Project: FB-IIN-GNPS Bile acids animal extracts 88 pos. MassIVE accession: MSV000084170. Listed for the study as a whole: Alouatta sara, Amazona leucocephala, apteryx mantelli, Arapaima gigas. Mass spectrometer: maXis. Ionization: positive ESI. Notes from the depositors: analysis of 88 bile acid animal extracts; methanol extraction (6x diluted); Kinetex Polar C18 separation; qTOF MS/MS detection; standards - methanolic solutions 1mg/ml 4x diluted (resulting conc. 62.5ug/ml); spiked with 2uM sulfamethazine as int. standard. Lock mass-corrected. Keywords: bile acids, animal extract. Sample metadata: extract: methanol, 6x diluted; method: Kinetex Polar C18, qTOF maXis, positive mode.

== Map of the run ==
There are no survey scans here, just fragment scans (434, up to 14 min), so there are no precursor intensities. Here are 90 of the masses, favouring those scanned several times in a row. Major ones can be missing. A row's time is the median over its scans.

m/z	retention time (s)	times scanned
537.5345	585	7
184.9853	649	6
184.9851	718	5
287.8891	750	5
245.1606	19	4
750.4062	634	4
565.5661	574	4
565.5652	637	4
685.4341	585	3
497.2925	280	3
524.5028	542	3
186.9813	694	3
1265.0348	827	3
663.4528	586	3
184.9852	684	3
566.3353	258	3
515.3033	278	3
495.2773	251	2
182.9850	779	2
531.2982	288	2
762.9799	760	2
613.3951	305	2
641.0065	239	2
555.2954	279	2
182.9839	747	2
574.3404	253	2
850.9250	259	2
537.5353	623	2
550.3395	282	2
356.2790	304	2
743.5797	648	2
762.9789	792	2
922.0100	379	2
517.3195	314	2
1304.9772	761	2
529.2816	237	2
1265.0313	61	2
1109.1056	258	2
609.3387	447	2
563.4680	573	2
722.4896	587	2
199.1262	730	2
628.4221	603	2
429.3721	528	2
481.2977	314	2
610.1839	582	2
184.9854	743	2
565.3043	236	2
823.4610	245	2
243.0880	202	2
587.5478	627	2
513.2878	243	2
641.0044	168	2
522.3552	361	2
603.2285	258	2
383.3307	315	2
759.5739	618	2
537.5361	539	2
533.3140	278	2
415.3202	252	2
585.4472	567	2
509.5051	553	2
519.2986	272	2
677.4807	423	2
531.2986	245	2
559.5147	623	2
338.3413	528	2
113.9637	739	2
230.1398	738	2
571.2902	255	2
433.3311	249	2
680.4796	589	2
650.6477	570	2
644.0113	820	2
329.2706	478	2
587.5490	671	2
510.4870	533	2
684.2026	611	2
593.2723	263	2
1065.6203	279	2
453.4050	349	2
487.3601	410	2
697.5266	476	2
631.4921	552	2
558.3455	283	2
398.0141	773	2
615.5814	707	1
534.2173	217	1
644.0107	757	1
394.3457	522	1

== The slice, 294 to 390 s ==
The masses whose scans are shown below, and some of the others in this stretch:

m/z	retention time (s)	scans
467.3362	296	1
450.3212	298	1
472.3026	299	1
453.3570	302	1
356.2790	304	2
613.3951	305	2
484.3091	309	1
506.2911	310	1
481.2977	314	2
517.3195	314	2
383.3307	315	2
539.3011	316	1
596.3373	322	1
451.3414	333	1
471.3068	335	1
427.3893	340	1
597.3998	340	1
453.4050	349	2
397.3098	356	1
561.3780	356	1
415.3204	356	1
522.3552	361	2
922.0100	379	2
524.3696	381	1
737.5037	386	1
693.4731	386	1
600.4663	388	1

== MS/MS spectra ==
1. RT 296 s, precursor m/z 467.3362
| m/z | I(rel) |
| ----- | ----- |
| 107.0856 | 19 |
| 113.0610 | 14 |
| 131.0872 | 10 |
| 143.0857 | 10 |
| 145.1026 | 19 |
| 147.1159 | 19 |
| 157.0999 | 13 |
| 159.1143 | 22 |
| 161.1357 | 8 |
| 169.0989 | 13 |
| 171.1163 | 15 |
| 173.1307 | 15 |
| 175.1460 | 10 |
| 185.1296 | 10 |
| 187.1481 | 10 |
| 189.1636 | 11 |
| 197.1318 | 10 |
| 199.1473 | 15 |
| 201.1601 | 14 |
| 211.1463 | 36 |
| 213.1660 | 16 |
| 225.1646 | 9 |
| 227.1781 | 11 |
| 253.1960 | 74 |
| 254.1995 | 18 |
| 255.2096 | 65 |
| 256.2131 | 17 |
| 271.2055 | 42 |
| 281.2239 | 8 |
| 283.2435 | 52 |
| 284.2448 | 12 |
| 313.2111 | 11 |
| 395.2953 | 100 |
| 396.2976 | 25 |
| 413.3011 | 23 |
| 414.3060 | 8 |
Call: Tentative composition C27H47O6+. Another ion of the same compound would help confirm this.

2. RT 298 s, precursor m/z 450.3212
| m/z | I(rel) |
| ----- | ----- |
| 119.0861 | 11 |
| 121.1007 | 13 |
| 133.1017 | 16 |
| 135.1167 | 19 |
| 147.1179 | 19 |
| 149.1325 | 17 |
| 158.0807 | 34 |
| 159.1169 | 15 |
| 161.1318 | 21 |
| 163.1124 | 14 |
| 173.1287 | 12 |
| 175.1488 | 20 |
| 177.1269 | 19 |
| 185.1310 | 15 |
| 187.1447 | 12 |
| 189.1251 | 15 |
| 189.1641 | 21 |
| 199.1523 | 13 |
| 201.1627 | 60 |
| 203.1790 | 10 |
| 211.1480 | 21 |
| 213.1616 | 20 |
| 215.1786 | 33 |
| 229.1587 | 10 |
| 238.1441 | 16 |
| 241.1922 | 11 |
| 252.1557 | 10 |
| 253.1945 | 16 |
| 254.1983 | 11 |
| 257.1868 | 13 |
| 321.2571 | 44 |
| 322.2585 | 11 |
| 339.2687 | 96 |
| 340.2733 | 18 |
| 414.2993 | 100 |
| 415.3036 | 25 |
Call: Formula C26H43NO5, ion [M+H]+. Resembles Glycoursodeoxycholic acid (C(CC(C)C1CCC2C3C(O)CC4CC(O)CCC4(C)C3CCC12C)C(=O)NCC(=O)O) but not peak for peak; possibly an isomer. The isomer glycodeoxycholic acid (CC(CCC(=O)NCC(=O)O)C1CCC2C3CCC4CC(O)CCC4(C)C3CC(O)C12C) fits about as well. (Lipids and lipid-like molecules / Steroids and steroid derivatives).
Annotated peaks:
119.0861 C9H11+
121.1007 C9H13+
133.1017 C10H13+
135.1167 C10H15+
149.1325 C11H17+
158.0807 C7H12NO3+
159.1169 C12H15+
161.1318 C12H17+
163.1124 C11H15O+
175.1488 C13H19+
177.1269 C12H17O+
189.1641 C14H21+
201.1627 C15H21+
203.1790 C15H23+
211.1480 C16H19+
215.1786 C16H23+
229.1587 C16H21O+
238.1441 C13H20NO3+
321.2571 C24H33+
339.2687 C24H35O+
414.2993 C26H40NO3+ (2 H2O lost)

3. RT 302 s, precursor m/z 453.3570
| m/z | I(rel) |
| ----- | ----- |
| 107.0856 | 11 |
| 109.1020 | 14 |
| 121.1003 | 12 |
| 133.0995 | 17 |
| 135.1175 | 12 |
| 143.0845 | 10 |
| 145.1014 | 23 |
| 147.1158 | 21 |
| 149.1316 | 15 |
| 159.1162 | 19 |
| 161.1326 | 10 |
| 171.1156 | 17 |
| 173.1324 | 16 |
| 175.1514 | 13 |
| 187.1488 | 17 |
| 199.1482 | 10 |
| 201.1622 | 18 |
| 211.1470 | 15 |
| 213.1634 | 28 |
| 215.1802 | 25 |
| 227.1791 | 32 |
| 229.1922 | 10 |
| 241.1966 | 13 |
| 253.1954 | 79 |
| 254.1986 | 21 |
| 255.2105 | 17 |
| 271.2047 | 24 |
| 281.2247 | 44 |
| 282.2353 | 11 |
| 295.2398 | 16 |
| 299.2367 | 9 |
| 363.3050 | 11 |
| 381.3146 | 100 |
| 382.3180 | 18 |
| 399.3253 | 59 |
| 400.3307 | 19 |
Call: [M+H]+ of C27H48O5; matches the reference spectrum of CC(CO)C(O)CCC(C)C1CCC2C3C(O)CC4CC(O)CCC4(C)C3CC(O)C12C. (Lipids and lipid-like molecules > Steroids and steroid derivatives).
Annotated peaks:
107.0856 C8H11+
109.1020 C8H13+
121.1003 C9H13+
135.1175 C10H15+
143.0845 C11H11+
145.1014 C11H13+
147.1158 C11H15+
149.1316 C11H17+
159.1162 C12H15+
161.1326 C12H17+
171.1156 C13H15+
173.1324 C13H17+
187.1488 C14H19+
199.1482 C15H19+
211.1470 C16H19+
213.1634 C16H21+
227.1791 C17H23+
363.3050 C27H39+
381.3146 C27H41O+
399.3253 C27H43O2+ (3 H2O lost)

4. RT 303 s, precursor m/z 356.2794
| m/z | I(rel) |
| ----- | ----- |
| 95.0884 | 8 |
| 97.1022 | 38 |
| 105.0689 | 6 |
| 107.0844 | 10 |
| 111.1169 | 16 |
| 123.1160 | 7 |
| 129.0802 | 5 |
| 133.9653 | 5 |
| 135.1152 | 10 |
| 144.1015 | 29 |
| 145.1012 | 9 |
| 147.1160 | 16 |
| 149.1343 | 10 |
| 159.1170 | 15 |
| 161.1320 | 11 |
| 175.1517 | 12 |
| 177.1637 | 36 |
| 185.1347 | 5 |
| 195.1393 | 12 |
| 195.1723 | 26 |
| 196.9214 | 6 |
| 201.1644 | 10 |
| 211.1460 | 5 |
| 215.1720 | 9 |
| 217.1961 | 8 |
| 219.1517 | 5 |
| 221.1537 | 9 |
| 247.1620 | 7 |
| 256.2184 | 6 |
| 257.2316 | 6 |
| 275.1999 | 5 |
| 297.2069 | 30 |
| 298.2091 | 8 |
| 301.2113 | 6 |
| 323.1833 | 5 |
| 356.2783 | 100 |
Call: Likely formula C20H37NO4 ([M+H]+, ion C20H38NO4+).

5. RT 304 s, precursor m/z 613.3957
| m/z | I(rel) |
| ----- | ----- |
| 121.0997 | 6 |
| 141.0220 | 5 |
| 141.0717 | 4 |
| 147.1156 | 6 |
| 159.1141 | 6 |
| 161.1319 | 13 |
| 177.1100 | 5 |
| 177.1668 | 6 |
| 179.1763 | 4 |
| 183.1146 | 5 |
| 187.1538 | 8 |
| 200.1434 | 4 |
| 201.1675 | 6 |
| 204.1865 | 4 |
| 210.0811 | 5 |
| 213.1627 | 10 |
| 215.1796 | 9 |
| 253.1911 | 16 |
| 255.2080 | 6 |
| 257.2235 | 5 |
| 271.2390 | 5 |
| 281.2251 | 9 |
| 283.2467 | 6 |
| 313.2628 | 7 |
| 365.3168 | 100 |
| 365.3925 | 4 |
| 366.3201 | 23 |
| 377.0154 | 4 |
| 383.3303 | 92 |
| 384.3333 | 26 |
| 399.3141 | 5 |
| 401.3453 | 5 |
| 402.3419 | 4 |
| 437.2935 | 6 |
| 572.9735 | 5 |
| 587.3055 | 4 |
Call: Tentative composition C33H57O10+. A better scan would help confirm this. Much of the strong signal is not assigned to this ion.

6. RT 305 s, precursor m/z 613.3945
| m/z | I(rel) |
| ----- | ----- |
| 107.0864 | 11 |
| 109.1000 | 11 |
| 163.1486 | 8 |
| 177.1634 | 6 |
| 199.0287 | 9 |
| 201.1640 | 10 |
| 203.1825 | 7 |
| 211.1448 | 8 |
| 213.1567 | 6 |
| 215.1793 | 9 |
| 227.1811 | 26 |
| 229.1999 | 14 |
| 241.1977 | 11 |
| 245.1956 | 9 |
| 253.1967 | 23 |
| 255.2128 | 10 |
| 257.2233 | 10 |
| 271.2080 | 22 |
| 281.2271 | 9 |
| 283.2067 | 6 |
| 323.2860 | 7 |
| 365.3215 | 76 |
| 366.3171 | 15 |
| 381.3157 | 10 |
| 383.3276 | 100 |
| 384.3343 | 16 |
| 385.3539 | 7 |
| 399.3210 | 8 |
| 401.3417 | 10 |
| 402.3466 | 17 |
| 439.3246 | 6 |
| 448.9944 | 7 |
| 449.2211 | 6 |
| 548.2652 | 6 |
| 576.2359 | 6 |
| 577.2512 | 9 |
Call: The ion is C33H57O10+. A better scan would help confirm this.

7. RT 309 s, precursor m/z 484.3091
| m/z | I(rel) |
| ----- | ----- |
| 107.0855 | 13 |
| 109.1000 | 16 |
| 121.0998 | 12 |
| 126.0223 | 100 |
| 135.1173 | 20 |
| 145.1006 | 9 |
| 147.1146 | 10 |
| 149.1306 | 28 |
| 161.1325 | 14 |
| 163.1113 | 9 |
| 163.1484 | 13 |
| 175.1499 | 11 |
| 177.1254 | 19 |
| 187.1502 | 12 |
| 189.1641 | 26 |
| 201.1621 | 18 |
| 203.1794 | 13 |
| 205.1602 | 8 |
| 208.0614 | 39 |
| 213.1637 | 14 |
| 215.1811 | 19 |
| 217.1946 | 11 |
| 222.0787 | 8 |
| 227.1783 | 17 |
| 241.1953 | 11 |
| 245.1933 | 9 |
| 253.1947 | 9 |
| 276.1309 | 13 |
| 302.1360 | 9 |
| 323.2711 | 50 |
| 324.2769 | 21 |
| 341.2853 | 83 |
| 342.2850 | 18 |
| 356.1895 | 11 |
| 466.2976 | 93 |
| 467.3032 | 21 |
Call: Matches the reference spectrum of Taurolithocholic acid. Formula C26H45NO5S, ion [M+H]+, structure CC(CCC(=O)NCCS(=O)(=O)O)C1CCC2C3CCC4CC(O)CCC4(C)C3CCC12C. Alternative with the same formula: CC(CCC(=O)NCCS(=O)(=O)O)C1CCC2C3CCC4CCCCC4(C)C3CC(O)C12C. (Lipids and lipid-like molecules > Steroids and steroid derivatives).
Annotated peaks:
107.0855 C8H11+
126.0223 C2H8NO3S+
135.1173 C10H15+
161.1325 C12H17+
163.1484 C12H19+
189.1641 C14H21+
203.1794 C15H23+
213.1637 C16H21+
217.1946 C16H25+
222.0787 C8H16NO4S+
227.1783 C17H23+
241.1953 C18H25+
245.1933 C14H29OS+
341.2853 C21H41OS+
356.1895 C18H30NO4S+
466.2976 C26H44NO4S+ (H2O lost)

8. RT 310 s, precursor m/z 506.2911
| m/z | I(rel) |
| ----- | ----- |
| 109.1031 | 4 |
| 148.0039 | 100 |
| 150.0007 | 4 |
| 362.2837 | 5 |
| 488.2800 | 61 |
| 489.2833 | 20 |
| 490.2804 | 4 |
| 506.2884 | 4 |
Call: Comes out with scan 7, and together they fit one molecule, C26H45NO5S, as [M+H]+ there and [M+Na]+ here. That would make the ion C26H45NNaO5S+.
Annotated peaks:
148.0039 C2H7NNaO3S+
362.2837 C21H41NNaS+
488.2800 C26H43NNaO4S+ (H2O lost)
506.2884 precursor
Possible structures for C26H45NO5S [M+Na]+ (probability):
CC(CCC(=O)NCCS(=O)(=O)O)C1CCC2C3C(O)CC4CCCCC4(C)C3CCC12C 8%
CC(CCC(=O)NCCS(=O)(=O)O)C1CCC2C3CCC4CC(O)CCC4(C)C3CC(C)C12 4%
none of these 88%

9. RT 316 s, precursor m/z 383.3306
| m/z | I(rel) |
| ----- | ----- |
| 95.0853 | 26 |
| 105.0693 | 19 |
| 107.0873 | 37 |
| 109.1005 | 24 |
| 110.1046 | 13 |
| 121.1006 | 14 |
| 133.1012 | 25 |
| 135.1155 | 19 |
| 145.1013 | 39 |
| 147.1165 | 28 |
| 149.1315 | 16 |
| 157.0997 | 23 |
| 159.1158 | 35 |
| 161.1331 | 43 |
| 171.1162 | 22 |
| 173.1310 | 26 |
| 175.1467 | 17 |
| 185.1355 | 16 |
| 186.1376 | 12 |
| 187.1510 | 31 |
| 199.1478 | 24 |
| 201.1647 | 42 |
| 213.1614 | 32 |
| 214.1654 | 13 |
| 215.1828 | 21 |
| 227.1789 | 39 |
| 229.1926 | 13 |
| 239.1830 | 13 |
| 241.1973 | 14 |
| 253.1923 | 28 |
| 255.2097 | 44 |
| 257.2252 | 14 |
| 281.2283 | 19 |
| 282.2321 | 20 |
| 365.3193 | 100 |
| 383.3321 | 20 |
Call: The ion is C27H43O+. Likely class: Steroids and steroid derivatives. May be an in-source fragment.
Annotated peaks:
95.0853 C7H11+
105.0693 C8H9+
109.1005 C8H13+
121.1006 C9H13+
133.1012 C10H13+
145.1013 C11H13+
147.1165 C11H15+
149.1315 C11H17+
159.1158 C12H15+
161.1331 C12H17+
171.1162 C13H15+
199.1478 C15H19+
227.1789 C17H23+
255.2097 C19H27+
257.2252 C19H29+
365.3193 C27H41+ (H2O lost)
383.3321 precursor

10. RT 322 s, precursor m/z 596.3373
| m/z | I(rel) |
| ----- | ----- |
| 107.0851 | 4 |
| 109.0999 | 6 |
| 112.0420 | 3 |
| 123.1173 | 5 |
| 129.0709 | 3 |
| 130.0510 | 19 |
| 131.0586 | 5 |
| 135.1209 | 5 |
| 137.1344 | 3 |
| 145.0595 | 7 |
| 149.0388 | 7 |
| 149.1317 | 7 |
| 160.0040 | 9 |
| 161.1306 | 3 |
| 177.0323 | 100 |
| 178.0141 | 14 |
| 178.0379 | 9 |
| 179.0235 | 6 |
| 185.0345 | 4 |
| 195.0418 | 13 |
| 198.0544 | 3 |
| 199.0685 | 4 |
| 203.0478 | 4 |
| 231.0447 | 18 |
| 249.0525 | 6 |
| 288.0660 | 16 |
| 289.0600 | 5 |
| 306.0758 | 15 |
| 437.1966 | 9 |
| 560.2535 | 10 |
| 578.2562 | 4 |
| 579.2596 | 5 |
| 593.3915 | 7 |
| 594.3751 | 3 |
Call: Likely formula C30H49N3O7S ([M+H]+, ion C30H50N3O7S+).
Annotated peaks:
107.0851 C8H11+
123.1173 C9H15+
149.1317 C11H17+
288.0660 C18H10NO3+
289.0600 C17H9N2O3+
Possible structures for C30H49N3O7S [M+H]+ (probability):
CC(C)=CCCC(C)=CCCC(C)=CCCC(C)=CCS(=O)CC(NC(=O)CCC(N)C(=O)O)C(=O)NCC(=O)O (in silico) 21%
none of these 79%

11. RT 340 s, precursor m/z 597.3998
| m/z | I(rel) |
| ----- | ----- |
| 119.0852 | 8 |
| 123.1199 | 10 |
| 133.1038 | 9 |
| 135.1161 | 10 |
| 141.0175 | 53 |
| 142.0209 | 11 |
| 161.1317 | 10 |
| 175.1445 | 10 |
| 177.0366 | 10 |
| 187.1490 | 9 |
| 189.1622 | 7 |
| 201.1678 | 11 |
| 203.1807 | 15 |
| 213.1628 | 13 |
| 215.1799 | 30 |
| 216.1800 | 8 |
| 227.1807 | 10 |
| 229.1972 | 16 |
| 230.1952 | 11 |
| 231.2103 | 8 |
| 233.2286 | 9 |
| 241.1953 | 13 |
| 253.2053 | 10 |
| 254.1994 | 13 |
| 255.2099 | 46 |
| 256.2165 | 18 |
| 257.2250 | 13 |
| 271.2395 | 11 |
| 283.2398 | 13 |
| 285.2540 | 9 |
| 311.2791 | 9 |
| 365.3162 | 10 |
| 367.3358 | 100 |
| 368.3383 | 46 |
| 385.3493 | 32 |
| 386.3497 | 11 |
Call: Tentative composition C33H57O9+. This spectrum alone may not be enough to confirm it.
Annotated peaks:
119.0852 C9H11+
135.1161 C10H15+
141.0175 C6H5O4+
161.1317 C12H17+
213.1628 C16H21+
215.1799 C16H23+
231.2103 C17H27+
241.1953 C18H25+
255.2099 C19H27+
257.2250 C19H29+
367.3358 C27H43+

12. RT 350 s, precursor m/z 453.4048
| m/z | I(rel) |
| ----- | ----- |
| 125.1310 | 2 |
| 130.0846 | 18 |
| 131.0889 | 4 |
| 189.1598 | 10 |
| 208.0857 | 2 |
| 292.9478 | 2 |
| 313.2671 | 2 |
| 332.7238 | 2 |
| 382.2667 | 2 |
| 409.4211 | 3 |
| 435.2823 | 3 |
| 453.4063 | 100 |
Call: Likely formula C27H52N2O3 ([M+H]+, ion C27H53N2O3+).

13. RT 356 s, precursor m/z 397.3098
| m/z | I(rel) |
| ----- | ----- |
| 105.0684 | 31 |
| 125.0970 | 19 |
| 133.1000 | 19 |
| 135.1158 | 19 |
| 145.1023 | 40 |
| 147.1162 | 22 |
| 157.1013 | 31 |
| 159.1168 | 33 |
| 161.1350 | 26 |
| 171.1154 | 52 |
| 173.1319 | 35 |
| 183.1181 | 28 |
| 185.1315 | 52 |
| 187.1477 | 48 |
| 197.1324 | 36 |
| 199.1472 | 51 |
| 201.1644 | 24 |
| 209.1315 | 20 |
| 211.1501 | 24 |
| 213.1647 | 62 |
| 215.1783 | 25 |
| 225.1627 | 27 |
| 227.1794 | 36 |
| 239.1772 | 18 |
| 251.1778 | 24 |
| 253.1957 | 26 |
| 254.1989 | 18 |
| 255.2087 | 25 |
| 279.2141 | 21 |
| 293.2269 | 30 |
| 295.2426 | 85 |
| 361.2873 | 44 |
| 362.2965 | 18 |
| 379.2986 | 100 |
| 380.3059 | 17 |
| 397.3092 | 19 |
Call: The ion is C27H41O2+. Likely class: Steroids and steroid derivatives.
Annotated peaks:
133.1000 C10H13+
135.1158 C10H15+
147.1162 C11H15+
157.1013 C12H13+
159.1168 C12H15+
173.1319 C13H17+
185.1315 C14H17+
187.1477 C14H19+
197.1324 C15H17+
199.1472 C15H19+
201.1644 C15H21+
209.1315 C16H17+
215.1783 C16H23+
225.1627 C17H21+
227.1794 C17H23+
253.1957 C19H25+
293.2269 C22H29+
295.2426 C22H31+
361.2873 C27H37+ (2 H2O lost)
362.2965 C27H38+•
379.2986 C27H39O+ (H2O lost)
380.3059 C27H40O+•
397.3092 precursor

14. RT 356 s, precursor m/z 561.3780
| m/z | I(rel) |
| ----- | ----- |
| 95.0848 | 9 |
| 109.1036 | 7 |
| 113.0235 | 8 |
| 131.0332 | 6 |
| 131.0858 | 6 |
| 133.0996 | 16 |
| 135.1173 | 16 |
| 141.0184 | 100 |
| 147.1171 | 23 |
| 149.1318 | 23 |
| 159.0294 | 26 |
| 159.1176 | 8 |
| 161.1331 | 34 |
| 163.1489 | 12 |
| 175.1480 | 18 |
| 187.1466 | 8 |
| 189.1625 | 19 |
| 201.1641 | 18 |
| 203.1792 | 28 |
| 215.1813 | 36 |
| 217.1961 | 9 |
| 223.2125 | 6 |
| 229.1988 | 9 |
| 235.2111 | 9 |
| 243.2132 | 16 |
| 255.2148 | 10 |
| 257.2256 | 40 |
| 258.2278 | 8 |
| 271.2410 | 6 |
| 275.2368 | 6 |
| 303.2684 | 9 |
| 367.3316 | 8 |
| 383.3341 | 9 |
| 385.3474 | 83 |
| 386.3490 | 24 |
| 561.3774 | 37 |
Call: Tentative composition C33H53O7+.
Annotated peaks:
95.0848 C7H11+
113.0235 C5H5O3+
131.0332 C5H7O4+
131.0858 C10H11+
135.1173 C10H15+
141.0184 C6H5O4+
147.1171 C11H15+
149.1318 C11H17+
159.0294 C6H7O5+
161.1331 C12H17+
163.1489 C12H19+
175.1480 C13H19+
201.1641 C15H21+
203.1792 C15H23+
257.2256 C19H29+
271.2410 C20H31+
275.2368 C19H31O+
303.2684 C21H35O+
385.3474 C27H45O+
561.3774 precursor

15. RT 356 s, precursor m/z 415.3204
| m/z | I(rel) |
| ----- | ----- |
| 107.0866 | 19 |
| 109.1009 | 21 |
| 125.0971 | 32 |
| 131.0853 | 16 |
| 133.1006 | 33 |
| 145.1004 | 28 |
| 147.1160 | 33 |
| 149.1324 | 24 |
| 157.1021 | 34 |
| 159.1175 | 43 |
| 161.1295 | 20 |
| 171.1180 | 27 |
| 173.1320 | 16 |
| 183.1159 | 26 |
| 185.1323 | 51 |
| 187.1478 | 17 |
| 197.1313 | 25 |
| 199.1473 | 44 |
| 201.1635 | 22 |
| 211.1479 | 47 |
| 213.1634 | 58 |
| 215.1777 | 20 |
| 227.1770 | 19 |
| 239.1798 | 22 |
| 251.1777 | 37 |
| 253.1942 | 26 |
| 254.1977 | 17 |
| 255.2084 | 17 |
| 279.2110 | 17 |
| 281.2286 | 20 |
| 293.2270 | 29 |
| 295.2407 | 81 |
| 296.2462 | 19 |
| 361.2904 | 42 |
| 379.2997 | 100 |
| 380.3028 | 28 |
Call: The ion is C27H43O3+. Likely class: Steroids and steroid derivatives.
Annotated peaks:
109.1009 C8H13+
131.0853 C10H11+
133.1006 C10H13+
145.1004 C11H13+
147.1160 C11H15+
149.1324 C11H17+
159.1175 C12H15+
173.1320 C13H17+
183.1159 C14H15+
185.1323 C14H17+
187.1478 C14H19+
197.1313 C15H17+
199.1473 C15H19+
201.1635 C15H21+
211.1479 C16H19+
213.1634 C16H21+
239.1798 C18H23+
253.1942 C19H25+
295.2407 C22H31+
379.2997 C27H39O+ (2 H2O lost)

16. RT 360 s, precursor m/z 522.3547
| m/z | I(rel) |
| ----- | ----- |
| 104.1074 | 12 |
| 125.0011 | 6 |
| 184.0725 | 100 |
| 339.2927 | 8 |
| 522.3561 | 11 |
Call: Lipid: LPC 18:1 (C26H52NO7P, [M+H]+).
Annotated peaks:
104.1074 C5H14NO+
184.0725 C5H15NO4P+
522.3561 precursor

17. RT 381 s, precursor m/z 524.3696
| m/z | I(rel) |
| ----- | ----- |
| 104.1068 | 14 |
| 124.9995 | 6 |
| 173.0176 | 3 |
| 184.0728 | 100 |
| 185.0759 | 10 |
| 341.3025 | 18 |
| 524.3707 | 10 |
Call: Lipid: LPC 18:0 (C26H54NO7P, [M+H]+). Branching and the place of the chain on the backbone are not determined.
Annotated peaks:
104.1068 C5H14NO+
124.9995 C2H6O4P+
184.0728 C5H15NO4P+
524.3707 precursor

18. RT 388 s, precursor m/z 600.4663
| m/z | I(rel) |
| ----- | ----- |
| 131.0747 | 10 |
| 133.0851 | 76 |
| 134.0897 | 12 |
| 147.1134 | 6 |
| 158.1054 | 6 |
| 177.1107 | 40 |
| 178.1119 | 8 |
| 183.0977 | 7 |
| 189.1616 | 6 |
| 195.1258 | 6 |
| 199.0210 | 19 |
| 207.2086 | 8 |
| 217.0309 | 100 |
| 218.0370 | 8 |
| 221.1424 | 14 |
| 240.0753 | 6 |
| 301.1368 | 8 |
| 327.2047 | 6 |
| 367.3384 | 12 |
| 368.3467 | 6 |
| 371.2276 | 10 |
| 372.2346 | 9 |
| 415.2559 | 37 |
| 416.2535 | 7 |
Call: The ion is C30H66NO10+. A better scan would help confirm this.

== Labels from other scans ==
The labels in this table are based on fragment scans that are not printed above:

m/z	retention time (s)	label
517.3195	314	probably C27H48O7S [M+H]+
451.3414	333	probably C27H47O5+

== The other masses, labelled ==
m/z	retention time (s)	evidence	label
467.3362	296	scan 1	tentatively C27H47O6+
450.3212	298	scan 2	tentatively Glycoursodeoxycholic acid or an isomer, C26H43NO5 [M+H]+
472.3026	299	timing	probably [M+Na]+ of the molecule that gives 450.3212 (tentatively Glycoursodeoxycholic acid or an isomer)
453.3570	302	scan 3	putatively CC(CO)C(O)CCC(C)C1CCC2C3C(O)CC4CC(O)CCC4(C)C3CC(O)C12C, C27H48O5 [M+H]+
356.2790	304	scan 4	probably C20H37NO4 [M+H]+
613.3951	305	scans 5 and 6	tentatively C33H57O10+ (the spectrum may be mixed)
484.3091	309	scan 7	putatively Taurolithocholic acid or an isomer, C26H45NO5S [M+H]+
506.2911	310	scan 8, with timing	probably [M+Na]+ of the molecule that gives 484.3091 (putatively Taurolithocholic acid or an isomer)
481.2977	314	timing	probably [M+H-2H2O]+ of the molecule that gives 517.3195 (C27H48O7S)
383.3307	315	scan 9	C27H43O+
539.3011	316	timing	probably [M+Na]+ of the molecule that gives 517.3195 (C27H48O7S)
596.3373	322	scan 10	probably C30H49N3O7S [M+H]+
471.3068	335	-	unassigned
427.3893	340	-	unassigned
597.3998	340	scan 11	tentatively C33H57O9+
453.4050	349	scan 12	probably C27H52N2O3 [M+H]+
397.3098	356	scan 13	C27H41O2+
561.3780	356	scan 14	tentatively C33H53O7+
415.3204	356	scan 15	C27H43O3+
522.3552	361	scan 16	LPC 18:1, C26H52NO7P [M+H]+
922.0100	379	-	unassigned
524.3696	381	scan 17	LPC 18:0, C26H54NO7P [M+H]+
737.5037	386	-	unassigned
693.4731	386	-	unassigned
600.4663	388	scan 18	probably C30H66NO10+

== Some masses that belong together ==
- At 298 s, 2 masses probably come from one molecule, tentatively Glycoursodeoxycholic acid or an isomer (C26H43NO5): 450.3212 [M+H]+ and 472.3026 [M+Na]+.
- At 309 s, 2 masses probably come from one molecule, putatively Taurolithocholic acid or an isomer (C26H45NO5S): 484.3091 [M+H]+ and 506.2911 [M+Na]+.
- At 314 s, 3 masses probably come from one molecule, C27H48O7S: 517.3195 [M+H]+, 539.3011 [M+Na]+ and 481.2977 [M+H-2H2O]+.